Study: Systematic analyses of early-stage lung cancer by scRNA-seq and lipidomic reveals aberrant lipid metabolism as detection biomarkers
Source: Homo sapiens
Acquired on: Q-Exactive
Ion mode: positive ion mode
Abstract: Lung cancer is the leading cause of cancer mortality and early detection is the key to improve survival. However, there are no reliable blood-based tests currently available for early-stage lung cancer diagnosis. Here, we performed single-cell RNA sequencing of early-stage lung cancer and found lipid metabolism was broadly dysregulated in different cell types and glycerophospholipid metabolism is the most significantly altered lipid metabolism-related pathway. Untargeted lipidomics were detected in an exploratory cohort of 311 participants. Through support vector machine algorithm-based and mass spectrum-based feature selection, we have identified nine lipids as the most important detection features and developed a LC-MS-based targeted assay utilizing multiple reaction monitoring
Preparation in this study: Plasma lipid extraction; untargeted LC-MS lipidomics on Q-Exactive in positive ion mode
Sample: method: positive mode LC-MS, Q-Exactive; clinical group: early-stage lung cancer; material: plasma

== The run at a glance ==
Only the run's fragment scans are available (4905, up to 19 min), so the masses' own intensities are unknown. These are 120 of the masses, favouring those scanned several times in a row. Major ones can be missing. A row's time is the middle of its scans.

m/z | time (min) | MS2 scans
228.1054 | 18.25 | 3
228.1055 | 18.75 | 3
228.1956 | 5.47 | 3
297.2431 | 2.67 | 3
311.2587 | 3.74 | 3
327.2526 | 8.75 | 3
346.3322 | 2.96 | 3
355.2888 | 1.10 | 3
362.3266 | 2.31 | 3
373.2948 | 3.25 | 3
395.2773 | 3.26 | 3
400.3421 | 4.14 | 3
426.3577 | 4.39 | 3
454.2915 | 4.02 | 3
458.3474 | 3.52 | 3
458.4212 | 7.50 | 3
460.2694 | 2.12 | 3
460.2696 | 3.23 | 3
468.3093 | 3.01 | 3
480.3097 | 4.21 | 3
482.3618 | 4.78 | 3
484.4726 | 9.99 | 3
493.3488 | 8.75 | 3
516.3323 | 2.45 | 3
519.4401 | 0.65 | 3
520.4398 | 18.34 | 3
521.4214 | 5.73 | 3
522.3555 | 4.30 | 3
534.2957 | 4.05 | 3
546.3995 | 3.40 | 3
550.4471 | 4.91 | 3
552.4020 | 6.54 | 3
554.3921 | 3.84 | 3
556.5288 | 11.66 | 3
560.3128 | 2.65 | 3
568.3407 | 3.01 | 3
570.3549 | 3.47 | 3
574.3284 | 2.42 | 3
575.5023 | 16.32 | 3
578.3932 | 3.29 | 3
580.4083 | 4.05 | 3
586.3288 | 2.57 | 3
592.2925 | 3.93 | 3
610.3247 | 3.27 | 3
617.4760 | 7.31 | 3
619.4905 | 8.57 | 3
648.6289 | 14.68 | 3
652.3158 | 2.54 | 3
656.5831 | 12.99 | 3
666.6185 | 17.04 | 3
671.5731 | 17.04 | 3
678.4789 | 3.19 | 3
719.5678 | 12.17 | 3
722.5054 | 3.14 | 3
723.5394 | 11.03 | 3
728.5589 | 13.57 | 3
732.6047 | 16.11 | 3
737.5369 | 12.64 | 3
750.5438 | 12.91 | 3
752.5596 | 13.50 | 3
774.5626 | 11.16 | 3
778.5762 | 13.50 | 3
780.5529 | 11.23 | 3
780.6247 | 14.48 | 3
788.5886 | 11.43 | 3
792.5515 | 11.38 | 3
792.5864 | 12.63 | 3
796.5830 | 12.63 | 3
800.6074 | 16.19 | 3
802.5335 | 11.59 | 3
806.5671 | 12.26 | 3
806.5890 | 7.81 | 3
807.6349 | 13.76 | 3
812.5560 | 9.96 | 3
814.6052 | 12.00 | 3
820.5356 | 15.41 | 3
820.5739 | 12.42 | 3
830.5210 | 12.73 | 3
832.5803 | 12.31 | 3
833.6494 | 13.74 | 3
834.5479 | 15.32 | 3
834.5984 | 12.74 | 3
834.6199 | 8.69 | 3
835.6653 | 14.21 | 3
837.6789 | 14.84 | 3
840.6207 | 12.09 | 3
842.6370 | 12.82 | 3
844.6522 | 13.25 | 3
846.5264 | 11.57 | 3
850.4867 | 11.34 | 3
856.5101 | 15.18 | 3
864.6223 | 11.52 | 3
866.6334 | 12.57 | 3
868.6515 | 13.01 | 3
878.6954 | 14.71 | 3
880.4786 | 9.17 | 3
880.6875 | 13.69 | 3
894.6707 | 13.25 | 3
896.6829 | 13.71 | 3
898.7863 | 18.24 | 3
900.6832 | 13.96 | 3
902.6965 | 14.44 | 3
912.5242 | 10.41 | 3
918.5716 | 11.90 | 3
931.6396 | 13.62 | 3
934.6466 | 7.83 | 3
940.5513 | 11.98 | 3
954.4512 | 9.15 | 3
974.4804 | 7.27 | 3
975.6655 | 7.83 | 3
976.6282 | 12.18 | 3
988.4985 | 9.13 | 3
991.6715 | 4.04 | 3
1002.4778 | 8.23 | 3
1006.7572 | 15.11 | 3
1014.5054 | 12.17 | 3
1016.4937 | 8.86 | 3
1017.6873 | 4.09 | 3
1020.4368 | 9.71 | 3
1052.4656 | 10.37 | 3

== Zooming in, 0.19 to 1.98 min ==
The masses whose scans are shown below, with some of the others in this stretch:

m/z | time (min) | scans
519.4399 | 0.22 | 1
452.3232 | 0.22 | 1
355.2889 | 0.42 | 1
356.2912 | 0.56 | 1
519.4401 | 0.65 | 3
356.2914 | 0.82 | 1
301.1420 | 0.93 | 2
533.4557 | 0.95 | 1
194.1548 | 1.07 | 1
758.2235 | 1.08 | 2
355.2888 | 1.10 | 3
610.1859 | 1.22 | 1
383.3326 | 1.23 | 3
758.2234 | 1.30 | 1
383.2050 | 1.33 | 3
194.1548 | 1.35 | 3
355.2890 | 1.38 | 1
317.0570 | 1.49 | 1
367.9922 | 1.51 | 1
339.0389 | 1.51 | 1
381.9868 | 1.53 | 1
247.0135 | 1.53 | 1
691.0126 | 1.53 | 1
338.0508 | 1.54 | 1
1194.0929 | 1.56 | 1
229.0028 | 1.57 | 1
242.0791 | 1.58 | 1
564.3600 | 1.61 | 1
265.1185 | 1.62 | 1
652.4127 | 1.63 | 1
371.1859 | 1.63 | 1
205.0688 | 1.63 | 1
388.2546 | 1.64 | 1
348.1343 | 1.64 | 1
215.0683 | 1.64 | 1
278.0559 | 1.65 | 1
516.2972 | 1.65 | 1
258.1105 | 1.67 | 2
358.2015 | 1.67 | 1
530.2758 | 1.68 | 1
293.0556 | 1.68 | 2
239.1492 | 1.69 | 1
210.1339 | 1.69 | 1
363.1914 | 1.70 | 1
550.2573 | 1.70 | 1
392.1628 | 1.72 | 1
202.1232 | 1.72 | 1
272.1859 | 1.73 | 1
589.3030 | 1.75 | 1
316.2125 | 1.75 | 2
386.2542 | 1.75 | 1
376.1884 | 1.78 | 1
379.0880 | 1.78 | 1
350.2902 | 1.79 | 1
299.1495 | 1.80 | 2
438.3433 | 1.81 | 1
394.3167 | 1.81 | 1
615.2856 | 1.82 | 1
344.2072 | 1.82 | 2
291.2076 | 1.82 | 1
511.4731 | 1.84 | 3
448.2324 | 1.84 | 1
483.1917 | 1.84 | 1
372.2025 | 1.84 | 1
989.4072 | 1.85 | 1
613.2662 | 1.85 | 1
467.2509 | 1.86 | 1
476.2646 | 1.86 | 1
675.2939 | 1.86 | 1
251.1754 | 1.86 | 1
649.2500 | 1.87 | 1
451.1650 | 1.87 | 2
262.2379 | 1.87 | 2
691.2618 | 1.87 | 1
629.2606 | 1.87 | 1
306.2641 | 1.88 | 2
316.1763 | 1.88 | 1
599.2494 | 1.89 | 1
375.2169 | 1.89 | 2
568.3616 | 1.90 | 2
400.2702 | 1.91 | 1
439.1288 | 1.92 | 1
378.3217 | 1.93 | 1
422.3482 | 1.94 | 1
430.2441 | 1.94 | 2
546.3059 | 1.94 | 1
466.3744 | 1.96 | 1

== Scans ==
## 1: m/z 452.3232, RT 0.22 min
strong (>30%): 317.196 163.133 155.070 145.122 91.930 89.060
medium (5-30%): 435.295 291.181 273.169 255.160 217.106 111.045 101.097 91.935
Low-mass fragments fit 163.133 C8H19O3+, 89.060 C4H9O2+.

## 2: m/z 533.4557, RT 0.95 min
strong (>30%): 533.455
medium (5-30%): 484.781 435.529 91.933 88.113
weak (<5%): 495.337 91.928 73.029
Composition C32H62NaO4+; not identified further. This ion alone may not settle the call.

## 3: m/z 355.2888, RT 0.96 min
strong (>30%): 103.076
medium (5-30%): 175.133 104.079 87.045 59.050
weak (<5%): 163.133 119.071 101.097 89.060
Likely formula C17H36O6 ([M+NH4]+, ion C17H40NO6+). The selected precursor is its M+1 isotope peak.

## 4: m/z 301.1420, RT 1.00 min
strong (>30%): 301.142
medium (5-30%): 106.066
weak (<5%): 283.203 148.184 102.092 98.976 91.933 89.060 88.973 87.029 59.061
Low-mass fragments fit 106.066 C7H8N+, 89.060 C4H9O2+, 59.061 C2H7N2+.

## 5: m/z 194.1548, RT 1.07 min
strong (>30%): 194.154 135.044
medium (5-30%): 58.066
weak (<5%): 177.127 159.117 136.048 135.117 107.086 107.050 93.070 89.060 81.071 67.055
Likely formula C12H19NO ([M+H]+, ion C12H20NO+).

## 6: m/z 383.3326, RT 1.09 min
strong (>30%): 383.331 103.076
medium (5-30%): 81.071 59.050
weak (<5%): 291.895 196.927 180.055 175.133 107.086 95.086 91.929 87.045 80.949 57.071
Composition C27H43O+; not identified further. A better scan would help confirm this.

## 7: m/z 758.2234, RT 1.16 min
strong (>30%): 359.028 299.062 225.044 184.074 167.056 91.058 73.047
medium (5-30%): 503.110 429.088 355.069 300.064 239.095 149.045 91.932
Reads as siloxane background ion.

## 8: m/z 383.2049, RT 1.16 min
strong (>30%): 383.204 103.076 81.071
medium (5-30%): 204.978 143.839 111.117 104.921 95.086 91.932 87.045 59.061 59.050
Best ion formula, uncertain: C18H32NaO7+. The call may need more than this one scan.
Annotated peaks: 383.204 precursor; 111.117 C8H15+; 103.076 C5H11O2+; 95.086 C7H11+; 87.045 C4H7O2+; 81.071 C6H9+; 59.050 C3H7O+
Chance of each structure for C18H32O7 [M+Na]+: Tributyl citrate, CCCCOC(=O)CC(O)(CC(=O)OCCCC)C(=O)OCCCC: 0.32; tris(2-methylpropyl) 2-hydroxypropane-1,2,3-tricarboxylate, CC(C)COC(=O)CC(O)(CC(=O)OCC(C)C)C(=O)OCC(C)C: 0.05; dibutyl 2-(1-butylperoxyethenyl)-2-hydroxybutanedioate, C=C(OOCCCC)C(O)(CC(=O)OCCCC)C(=O)OCCCC: 0.05; not listed: 0.58

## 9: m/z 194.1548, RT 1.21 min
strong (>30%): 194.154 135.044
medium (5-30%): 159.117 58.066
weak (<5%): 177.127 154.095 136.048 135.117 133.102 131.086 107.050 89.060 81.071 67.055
Likely formula C12H19NO ([M+H]+, ion C12H20NO+).

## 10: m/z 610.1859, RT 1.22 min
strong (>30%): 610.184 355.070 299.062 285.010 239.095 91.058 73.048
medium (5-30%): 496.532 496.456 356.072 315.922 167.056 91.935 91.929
Reads as siloxane background ion.

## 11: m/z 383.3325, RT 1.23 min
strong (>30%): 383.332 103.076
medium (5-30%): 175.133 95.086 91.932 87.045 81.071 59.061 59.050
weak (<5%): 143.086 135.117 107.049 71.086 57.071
Best ion formula, uncertain: C27H43O+. A better scan would help confirm this.

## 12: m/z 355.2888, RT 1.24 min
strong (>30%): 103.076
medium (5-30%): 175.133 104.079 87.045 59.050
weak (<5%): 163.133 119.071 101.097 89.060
Likely formula C17H36O6 ([M+NH4]+, ion C17H40NO6+). The selected precursor is its M+1 isotope peak.

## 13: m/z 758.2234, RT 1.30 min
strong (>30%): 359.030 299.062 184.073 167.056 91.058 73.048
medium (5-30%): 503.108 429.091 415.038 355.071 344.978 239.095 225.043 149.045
Reads as siloxane background ion.

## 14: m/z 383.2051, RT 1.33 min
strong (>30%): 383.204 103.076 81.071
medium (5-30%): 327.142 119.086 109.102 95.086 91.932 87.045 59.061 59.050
Best ion formula, uncertain: C16H27N6O5+. The call may need more than this one scan.
Annotated peaks: 383.204 precursor; 327.142 C12H19N6O5+ (C4H8 lost); 119.086 C9H11+; 109.102 C8H13+; 103.076 C5H11O2+; 95.086 C7H11+; 87.045 C4H7O2+; 81.071 C6H9+; 59.061 C2H7N2+; 59.050 C3H7O+
Chance of each structure for C16H26N6O5 [M+H]+: PyroGlu-Pro-Arg, NC(N)=NCCCC(NC(=O)C1CCCN1C(=O)C1CCC(=O)N1)C(=O)O: 0.26; not listed: 0.74

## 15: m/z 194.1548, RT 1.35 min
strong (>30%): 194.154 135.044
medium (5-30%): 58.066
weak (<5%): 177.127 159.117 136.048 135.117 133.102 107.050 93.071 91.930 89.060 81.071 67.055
Likely formula C12H19NO ([M+H]+, ion C12H20NO+).

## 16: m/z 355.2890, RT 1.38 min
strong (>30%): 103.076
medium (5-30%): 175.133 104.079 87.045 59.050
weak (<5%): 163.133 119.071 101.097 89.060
Likely formula C17H36O6 ([M+NH4]+, ion C17H40NO6+). The selected precursor is its M+1 isotope peak.

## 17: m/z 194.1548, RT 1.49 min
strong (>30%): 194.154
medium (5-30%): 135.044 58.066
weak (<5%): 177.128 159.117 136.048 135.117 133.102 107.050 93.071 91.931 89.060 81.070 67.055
Likely formula C12H19NO ([M+H]+, ion C12H20NO+).

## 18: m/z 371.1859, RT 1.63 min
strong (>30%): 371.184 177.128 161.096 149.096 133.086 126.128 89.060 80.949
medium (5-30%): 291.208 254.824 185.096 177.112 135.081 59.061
Best ion formula, uncertain: C22H27O5+.
Annotated peaks: 371.184 precursor; 185.096 C13H13O+ (C9H14O4 lost); 177.128 C12H17O+ (C10H10O4 lost); 161.096 C11H13O+; 149.096 C10H13O+; 135.081 C9H11O+

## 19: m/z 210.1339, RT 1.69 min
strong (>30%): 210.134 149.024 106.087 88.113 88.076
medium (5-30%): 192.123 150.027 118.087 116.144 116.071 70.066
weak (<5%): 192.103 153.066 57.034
Likely bis-tris, OCCN(CCO)C(CO)(CO)CO (C8H19NO5, [M+H]+).
Annotated peaks: 210.134 precursor; 192.123 C8H18NO4+ (H2O lost); 118.087 C5H12NO2+ (C3H8O3 lost); 116.071 C5H10NO2+; 106.087 C4H12NO2+ (piece *N(CCO)CCO); 88.113 C5H14N+ (C3H6O5 lost); 88.076 C4H10NO+ (C4H10O4 lost); 70.066 C4H8N+
Chance of each structure for C8H19NO5 [M+H]+: bis-tris, OCCN(CCO)C(CO)(CO)CO: 0.71; not listed: 0.29

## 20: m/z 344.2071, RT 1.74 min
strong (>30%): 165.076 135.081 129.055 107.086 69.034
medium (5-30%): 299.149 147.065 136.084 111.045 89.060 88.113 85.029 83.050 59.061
Best ion formula, uncertain: C17H30NO6+.
Annotated peaks: 299.149 C15H23O6+ (C2H7N lost); 165.076 C6H13O5+ (C11H17NO lost); 147.065 C6H11O4+ (C11H19NO2 lost); 135.081 C9H11O+; 129.055 C6H9O3+; 111.045 C6H7O2+; 107.086 C8H11+; 89.060 C4H9O2+; 85.029 C4H5O2+; 83.050 C5H7O+; 69.034 C4H5O+

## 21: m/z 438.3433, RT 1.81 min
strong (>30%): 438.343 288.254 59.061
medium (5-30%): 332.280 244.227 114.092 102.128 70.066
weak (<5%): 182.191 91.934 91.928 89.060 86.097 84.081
Likely formula C22H47NO7 ([M+H]+, ion C22H48NO7+).
Annotated peaks: 438.343 precursor; 332.280 C18H38NO4+ (C4H10O3 lost); 288.254 C16H34NO3+ (C6H14O4 lost); 244.227 C14H30NO2+ (C8H18O5 lost); 182.191 C12H24N+; 114.092 C6H12NO+; 102.128 C6H16N+; 89.060 C4H9O2+; 86.097 C5H12N+; 84.081 C5H10N+; 70.066 C4H8N+
Chance of each structure for C22H47NO7 [M+H]+: CCCCCCCCN(CCOCCOCCO)CCOCCOCCOCCO (in silico): 0.19; not listed: 0.81

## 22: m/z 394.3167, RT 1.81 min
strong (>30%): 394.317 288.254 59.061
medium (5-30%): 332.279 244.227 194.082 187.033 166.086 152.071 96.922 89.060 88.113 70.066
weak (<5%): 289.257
Likely formula C20H43NO6 ([M+H]+, ion C20H44NO6+).
Annotated peaks: 394.317 precursor; 332.279 C18H38NO4+ (C2H6O2 lost); 288.254 C16H34NO3+ (C4H10O3 lost); 244.227 C14H30NO2+ (C6H14O4 lost); 166.086 C9H12NO2+; 152.071 C8H10NO2+; 89.060 C4H9O2+; 88.113 C5H14N+; 70.066 C4H8N+
Chance of each structure for C20H43NO6 [M+H]+: CCCCCCCCN(CCOCCOCCO)CCOCCOCCO (in silico): 0.15; CCCCCCCCN(CCOCCO)CCOCCOCCOCCO (in silico): 0.04; not listed: 0.81

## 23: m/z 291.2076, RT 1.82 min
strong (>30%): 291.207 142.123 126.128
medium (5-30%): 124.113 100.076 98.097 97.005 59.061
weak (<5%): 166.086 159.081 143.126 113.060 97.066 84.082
Likely formula C17H26N2O2 ([M+H]+, ion C17H27N2O2+).
Annotated peaks: 291.207 precursor; 166.086 C9H12NO2+ (C8H15N lost); 159.081 C11H11O+ (C6H16N2O lost); 142.123 C8H16NO+ (C9H11NO lost); 126.128 C8H16N+ (C9H11NO2 lost); 124.113 C8H14N+ (C9H13NO2 lost); 113.060 C6H9O2+ (C11H18N2 lost); 100.076 C5H10NO+ (C12H17NO lost); 98.097 C6H12N+ (C11H15NO2 lost); 84.082 C5H10N+; 59.061 C2H7N2+
Chance of each structure for C17H26N2O2 [M+H]+: 3-Hydroxy Ropivacaine, CCCN1CCCCC1C(=O)Nc1c(C)ccc(O)c1C: 0.09; CCC[N+]1([O-])CCCCC1C(=O)Nc1c(C)cccc1C (in silico): 0.04; not listed: 0.87

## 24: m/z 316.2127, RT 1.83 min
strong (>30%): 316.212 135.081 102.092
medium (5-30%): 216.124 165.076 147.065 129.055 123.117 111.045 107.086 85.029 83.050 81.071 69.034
Best ion formula, uncertain: C16H30NO5+.
Annotated peaks: 316.212 precursor; 216.124 C10H18NO4+ (C6H12O lost); 165.076 C6H13O5+ (C10H17N lost); 147.065 C6H11O4+ (C10H19NO lost); 135.081 C9H11O+; 129.055 C6H9O3+ (C10H21NO2 lost); 123.117 C9H15+ (C7H15NO5 lost); 111.045 C6H7O2+; 107.086 C8H11+; 102.092 C5H12NO+; 85.029 C4H5O2+; 83.050 C5H7O+; 81.071 C6H9+; 69.034 C4H5O+
Chance of each structure for C16H29NO5 [M+H]+: COC(=O)CCC(=O)OCCN1C(C)(C)CC(O)CC1(C)C: 0.26; not listed: 0.74

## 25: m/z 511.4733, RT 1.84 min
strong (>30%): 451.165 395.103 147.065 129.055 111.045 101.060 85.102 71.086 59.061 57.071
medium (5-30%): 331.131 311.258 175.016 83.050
Best ion formula, uncertain: C32H63O4+.
Annotated peaks: 311.258 C19H35O3+; 147.065 C6H11O4+; 129.055 C6H9O3+; 111.045 C6H7O2+; 101.060 C5H9O2+; 85.102 C6H13+; 83.050 C5H7O+; 71.086 C5H11+; 57.071 C4H9+

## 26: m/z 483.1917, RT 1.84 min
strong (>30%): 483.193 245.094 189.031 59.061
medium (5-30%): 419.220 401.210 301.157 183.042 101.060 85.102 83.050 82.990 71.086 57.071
Reads as metal adduct ion.

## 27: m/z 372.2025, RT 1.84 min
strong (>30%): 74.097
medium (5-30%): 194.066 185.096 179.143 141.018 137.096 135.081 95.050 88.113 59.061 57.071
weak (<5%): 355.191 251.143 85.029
Composition C18H30NO7+; not identified further. A better scan would help confirm this.
Annotated peaks: 194.066 C6H12NO6+ (C12H18O lost); 185.096 C13H13O+; 179.143 C12H19O+ (C6H11NO6 lost); 141.018 C6H5O4+; 137.096 C9H13O+; 135.081 C9H11O+; 95.050 C6H7O+; 85.029 C4H5O2+; 57.071 C4H9+

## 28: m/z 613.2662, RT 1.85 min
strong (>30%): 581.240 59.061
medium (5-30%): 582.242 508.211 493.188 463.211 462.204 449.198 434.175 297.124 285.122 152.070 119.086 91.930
Likely formula C34H36N4O7 ([M+H]+, ion C34H37N4O7+).
Annotated peaks: 581.240 C33H33N4O6+ (CH4O lost); 493.188 C29H25N4O4+ (C5H12O3 lost); 462.204 C26H28N3O5+ (C8H9NO2 lost); 297.124 C17H17N2O3+; 152.070 C8H10NO2+; 119.086 C9H11+; 59.061 C2H7N2+

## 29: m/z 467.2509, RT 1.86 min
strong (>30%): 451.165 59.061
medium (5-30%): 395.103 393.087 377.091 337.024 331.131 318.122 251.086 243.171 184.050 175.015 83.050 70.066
Low-mass fragments fit 70.066 C4H8N+, 59.061 C2H7N2+.

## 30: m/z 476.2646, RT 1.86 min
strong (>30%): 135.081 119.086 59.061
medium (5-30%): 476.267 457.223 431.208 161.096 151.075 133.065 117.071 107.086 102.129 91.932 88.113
Neutral losses: C2H7N to 431.208. Low-mass fragments fit 119.086 C9H11+, 117.071 C9H9+, 107.086 C8H11+, 102.129 C6H16N+, 88.113 C5H14N+, 59.061 C2H7N2+.

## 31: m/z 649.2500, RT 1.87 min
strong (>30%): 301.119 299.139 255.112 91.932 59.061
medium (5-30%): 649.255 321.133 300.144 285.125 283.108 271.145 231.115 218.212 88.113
Low-mass fragments fit 88.113 C5H14N+, 59.061 C2H7N2+.

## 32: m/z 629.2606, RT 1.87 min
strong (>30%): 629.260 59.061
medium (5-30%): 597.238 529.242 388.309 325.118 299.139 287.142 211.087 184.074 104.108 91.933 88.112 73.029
Best ion formula, uncertain: C34H37N4O8+. This ion alone may not settle the call.
Annotated peaks: 629.260 precursor; 597.238 C33H33N4O7+ (CH4O lost); 299.139 C17H19N2O3+; 287.142 C16H19N2O3+; 211.087 C13H11N2O+; 104.108 C5H14NO+; 88.112 C5H14N+; 73.029 C3H5O2+; 59.061 C2H7N2+

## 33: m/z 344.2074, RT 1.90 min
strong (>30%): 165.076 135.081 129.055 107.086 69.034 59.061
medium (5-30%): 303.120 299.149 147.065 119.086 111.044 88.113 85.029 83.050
Best ion formula, uncertain: C17H30NO6+.
Annotated peaks: 299.149 C15H23O6+ (C2H7N lost); 165.076 C6H13O5+ (C11H17NO lost); 147.065 C6H11O4+ (C11H19NO2 lost); 135.081 C9H11O+; 129.055 C6H9O3+; 119.086 C9H11+; 111.044 C6H7O2+; 107.086 C8H11+; 85.029 C4H5O2+; 83.050 C5H7O+; 69.034 C4H5O+

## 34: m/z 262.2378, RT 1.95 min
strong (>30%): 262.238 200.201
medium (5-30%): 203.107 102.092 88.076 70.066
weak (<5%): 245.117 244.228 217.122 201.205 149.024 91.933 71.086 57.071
[M+H]+ of C14H31NO3; best candidate, uncertain: 2-[2-(2-hydroxyethoxy)ethyl-octylamino]ethanol, CCCCCCCCN(CCO)CCOCCO.
Annotated peaks: 262.238 precursor; 244.228 C14H30NO2+ (H2O lost); 200.201 C12H26NO+ (C2H6O2 lost); 102.092 C5H12NO+ (C9H20O2 lost); 88.076 C4H10NO+ (C10H22O2 lost); 71.086 C5H11+ (C9H21NO3 lost); 70.066 C4H8N+; 57.071 C4H9+
Chance of each structure for C14H31NO3 [M+H]+: 2-[2-(2-hydroxyethoxy)ethyl-octylamino]ethanol, CCCCCCCCN(CCO)CCOCCO: 0.69; not listed: 0.31

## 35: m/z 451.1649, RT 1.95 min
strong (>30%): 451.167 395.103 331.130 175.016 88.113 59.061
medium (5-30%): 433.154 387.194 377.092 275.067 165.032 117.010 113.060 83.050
Ranked ion formulas (unconfirmed): C21H28N2O7P+ 0.14. Neutral losses: H2O to 433.154, C4H8 to 395.103. Low-mass fragments fit 88.113 C5H14N+, 59.061 C2H7N2+.

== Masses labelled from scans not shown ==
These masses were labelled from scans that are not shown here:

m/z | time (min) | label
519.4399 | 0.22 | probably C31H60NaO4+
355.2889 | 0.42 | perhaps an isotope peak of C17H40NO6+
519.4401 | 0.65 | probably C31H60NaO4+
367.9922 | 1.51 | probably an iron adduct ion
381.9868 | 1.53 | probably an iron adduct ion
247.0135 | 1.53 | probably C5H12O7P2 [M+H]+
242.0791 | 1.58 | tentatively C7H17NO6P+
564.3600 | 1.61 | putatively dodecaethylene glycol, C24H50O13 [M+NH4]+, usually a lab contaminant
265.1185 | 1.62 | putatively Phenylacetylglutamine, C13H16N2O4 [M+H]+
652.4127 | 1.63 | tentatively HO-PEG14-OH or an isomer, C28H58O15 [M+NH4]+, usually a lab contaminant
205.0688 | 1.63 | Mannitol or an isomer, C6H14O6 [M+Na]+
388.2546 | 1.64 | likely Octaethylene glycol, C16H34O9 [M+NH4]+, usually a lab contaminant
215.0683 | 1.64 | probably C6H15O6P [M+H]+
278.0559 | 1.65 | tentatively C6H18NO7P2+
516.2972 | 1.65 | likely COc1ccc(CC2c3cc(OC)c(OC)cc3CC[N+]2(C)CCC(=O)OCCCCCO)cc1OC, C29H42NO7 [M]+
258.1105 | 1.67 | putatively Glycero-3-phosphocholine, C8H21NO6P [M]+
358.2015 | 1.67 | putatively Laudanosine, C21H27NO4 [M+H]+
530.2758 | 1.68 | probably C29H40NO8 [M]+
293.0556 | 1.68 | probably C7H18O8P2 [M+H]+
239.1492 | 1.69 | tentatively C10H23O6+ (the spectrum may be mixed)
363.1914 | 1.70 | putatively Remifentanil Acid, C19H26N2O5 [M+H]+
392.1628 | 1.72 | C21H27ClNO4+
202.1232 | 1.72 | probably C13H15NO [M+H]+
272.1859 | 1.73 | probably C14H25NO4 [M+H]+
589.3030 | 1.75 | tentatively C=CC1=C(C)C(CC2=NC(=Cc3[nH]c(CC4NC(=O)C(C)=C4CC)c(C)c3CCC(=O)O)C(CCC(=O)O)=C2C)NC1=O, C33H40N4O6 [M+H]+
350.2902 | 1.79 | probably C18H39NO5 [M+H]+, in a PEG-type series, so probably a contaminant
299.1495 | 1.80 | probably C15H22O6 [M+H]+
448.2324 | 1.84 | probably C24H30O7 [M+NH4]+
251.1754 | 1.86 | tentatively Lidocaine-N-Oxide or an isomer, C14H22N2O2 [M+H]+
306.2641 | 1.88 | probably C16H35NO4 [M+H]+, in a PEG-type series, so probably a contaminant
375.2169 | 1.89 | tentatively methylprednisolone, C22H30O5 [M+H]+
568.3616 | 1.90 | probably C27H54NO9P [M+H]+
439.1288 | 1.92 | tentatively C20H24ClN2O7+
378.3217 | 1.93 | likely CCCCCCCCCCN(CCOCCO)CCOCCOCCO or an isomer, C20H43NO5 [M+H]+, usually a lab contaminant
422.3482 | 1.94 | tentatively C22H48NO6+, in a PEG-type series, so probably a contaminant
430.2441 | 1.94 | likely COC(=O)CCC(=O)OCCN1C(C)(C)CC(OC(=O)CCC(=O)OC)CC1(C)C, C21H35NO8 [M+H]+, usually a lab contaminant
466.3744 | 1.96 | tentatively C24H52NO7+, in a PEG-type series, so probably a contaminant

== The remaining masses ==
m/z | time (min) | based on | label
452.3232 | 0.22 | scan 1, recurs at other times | unassigned (perhaps background, or a peak's tail)
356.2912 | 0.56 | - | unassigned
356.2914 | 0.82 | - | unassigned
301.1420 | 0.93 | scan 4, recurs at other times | unassigned (perhaps background, or a peak's tail)
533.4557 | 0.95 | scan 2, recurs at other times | probably C32H62NaO4+ (perhaps background, or a peak's tail)
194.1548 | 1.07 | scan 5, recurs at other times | probably C12H19NO [M+H]+ (perhaps background, or a peak's tail)
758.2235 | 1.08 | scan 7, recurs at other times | probably a siloxane background ion (perhaps background, or a peak's tail)
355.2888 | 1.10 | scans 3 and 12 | perhaps an isotope peak of C17H40NO6+
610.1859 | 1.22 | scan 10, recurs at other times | probably a siloxane background ion (perhaps background, or a peak's tail)
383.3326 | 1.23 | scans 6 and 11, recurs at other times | probably C27H43O+ (perhaps background, or a peak's tail)
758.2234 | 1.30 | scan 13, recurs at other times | probably a siloxane background ion (perhaps background, or a peak's tail)
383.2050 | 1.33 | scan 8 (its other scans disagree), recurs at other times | tentatively C18H32NaO7+ (perhaps background, or a peak's tail)
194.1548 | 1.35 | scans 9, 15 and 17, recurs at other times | probably C12H19NO [M+H]+ (perhaps background, or a peak's tail)
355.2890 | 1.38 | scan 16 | perhaps an isotope peak of C17H40NO6+
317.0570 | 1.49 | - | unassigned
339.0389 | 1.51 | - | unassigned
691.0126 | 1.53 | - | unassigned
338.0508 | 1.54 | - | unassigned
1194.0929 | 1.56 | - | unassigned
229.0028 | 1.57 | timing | probably [M+H-H2O]+ of the molecule that gives 247.0135 (C5H12O7P2)
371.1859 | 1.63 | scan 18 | tentatively C22H27O5+
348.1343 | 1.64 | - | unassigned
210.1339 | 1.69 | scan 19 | likely bis-tris, C8H19NO5 [M+H]+, usually a lab contaminant
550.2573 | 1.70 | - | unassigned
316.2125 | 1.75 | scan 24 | tentatively C16H30NO5+
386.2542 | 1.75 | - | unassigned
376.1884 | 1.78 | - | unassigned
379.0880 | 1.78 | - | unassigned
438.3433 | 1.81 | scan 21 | probably C22H47NO7 [M+H]+, in a PEG-type series, so probably a contaminant
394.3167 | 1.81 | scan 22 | probably C20H43NO6 [M+H]+, in a PEG-type series, so probably a contaminant
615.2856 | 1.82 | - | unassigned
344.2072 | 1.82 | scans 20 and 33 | tentatively C17H30NO6+
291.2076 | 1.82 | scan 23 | probably C17H26N2O2 [M+H]+
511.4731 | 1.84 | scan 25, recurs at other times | tentatively C32H63O4+ (perhaps background, or a peak's tail)
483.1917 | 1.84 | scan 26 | probably a metal adduct ion
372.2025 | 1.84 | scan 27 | probably C18H30NO7+
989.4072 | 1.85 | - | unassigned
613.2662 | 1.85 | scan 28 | probably C34H36N4O7 [M+H]+
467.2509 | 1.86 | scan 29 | unassigned
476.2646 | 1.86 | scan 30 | unassigned
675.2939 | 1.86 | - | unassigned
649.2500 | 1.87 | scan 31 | unassigned
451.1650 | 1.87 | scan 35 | unassigned
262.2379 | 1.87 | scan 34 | tentatively 2-[2-(2-hydroxyethoxy)ethyl-octylamino]ethanol, C14H31NO3 [M+H]+, usually a lab contaminant
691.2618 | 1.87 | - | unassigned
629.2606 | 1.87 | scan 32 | tentatively C34H37N4O8+
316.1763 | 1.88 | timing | probably [M+NH4]+ of the molecule that gives 299.1495 (C15H22O6)
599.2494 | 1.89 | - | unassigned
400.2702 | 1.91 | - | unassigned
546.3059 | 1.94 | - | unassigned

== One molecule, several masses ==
- At 1.53 min, 2 masses probably come from one molecule, C5H12O7P2: 247.0135 [M+H]+ and 229.0028 [M+H-H2O]+.
- At 1.80 min, 2 masses probably come from one molecule, C15H22O6: 299.1495 [M+H]+ and 316.1763 [M+NH4]+.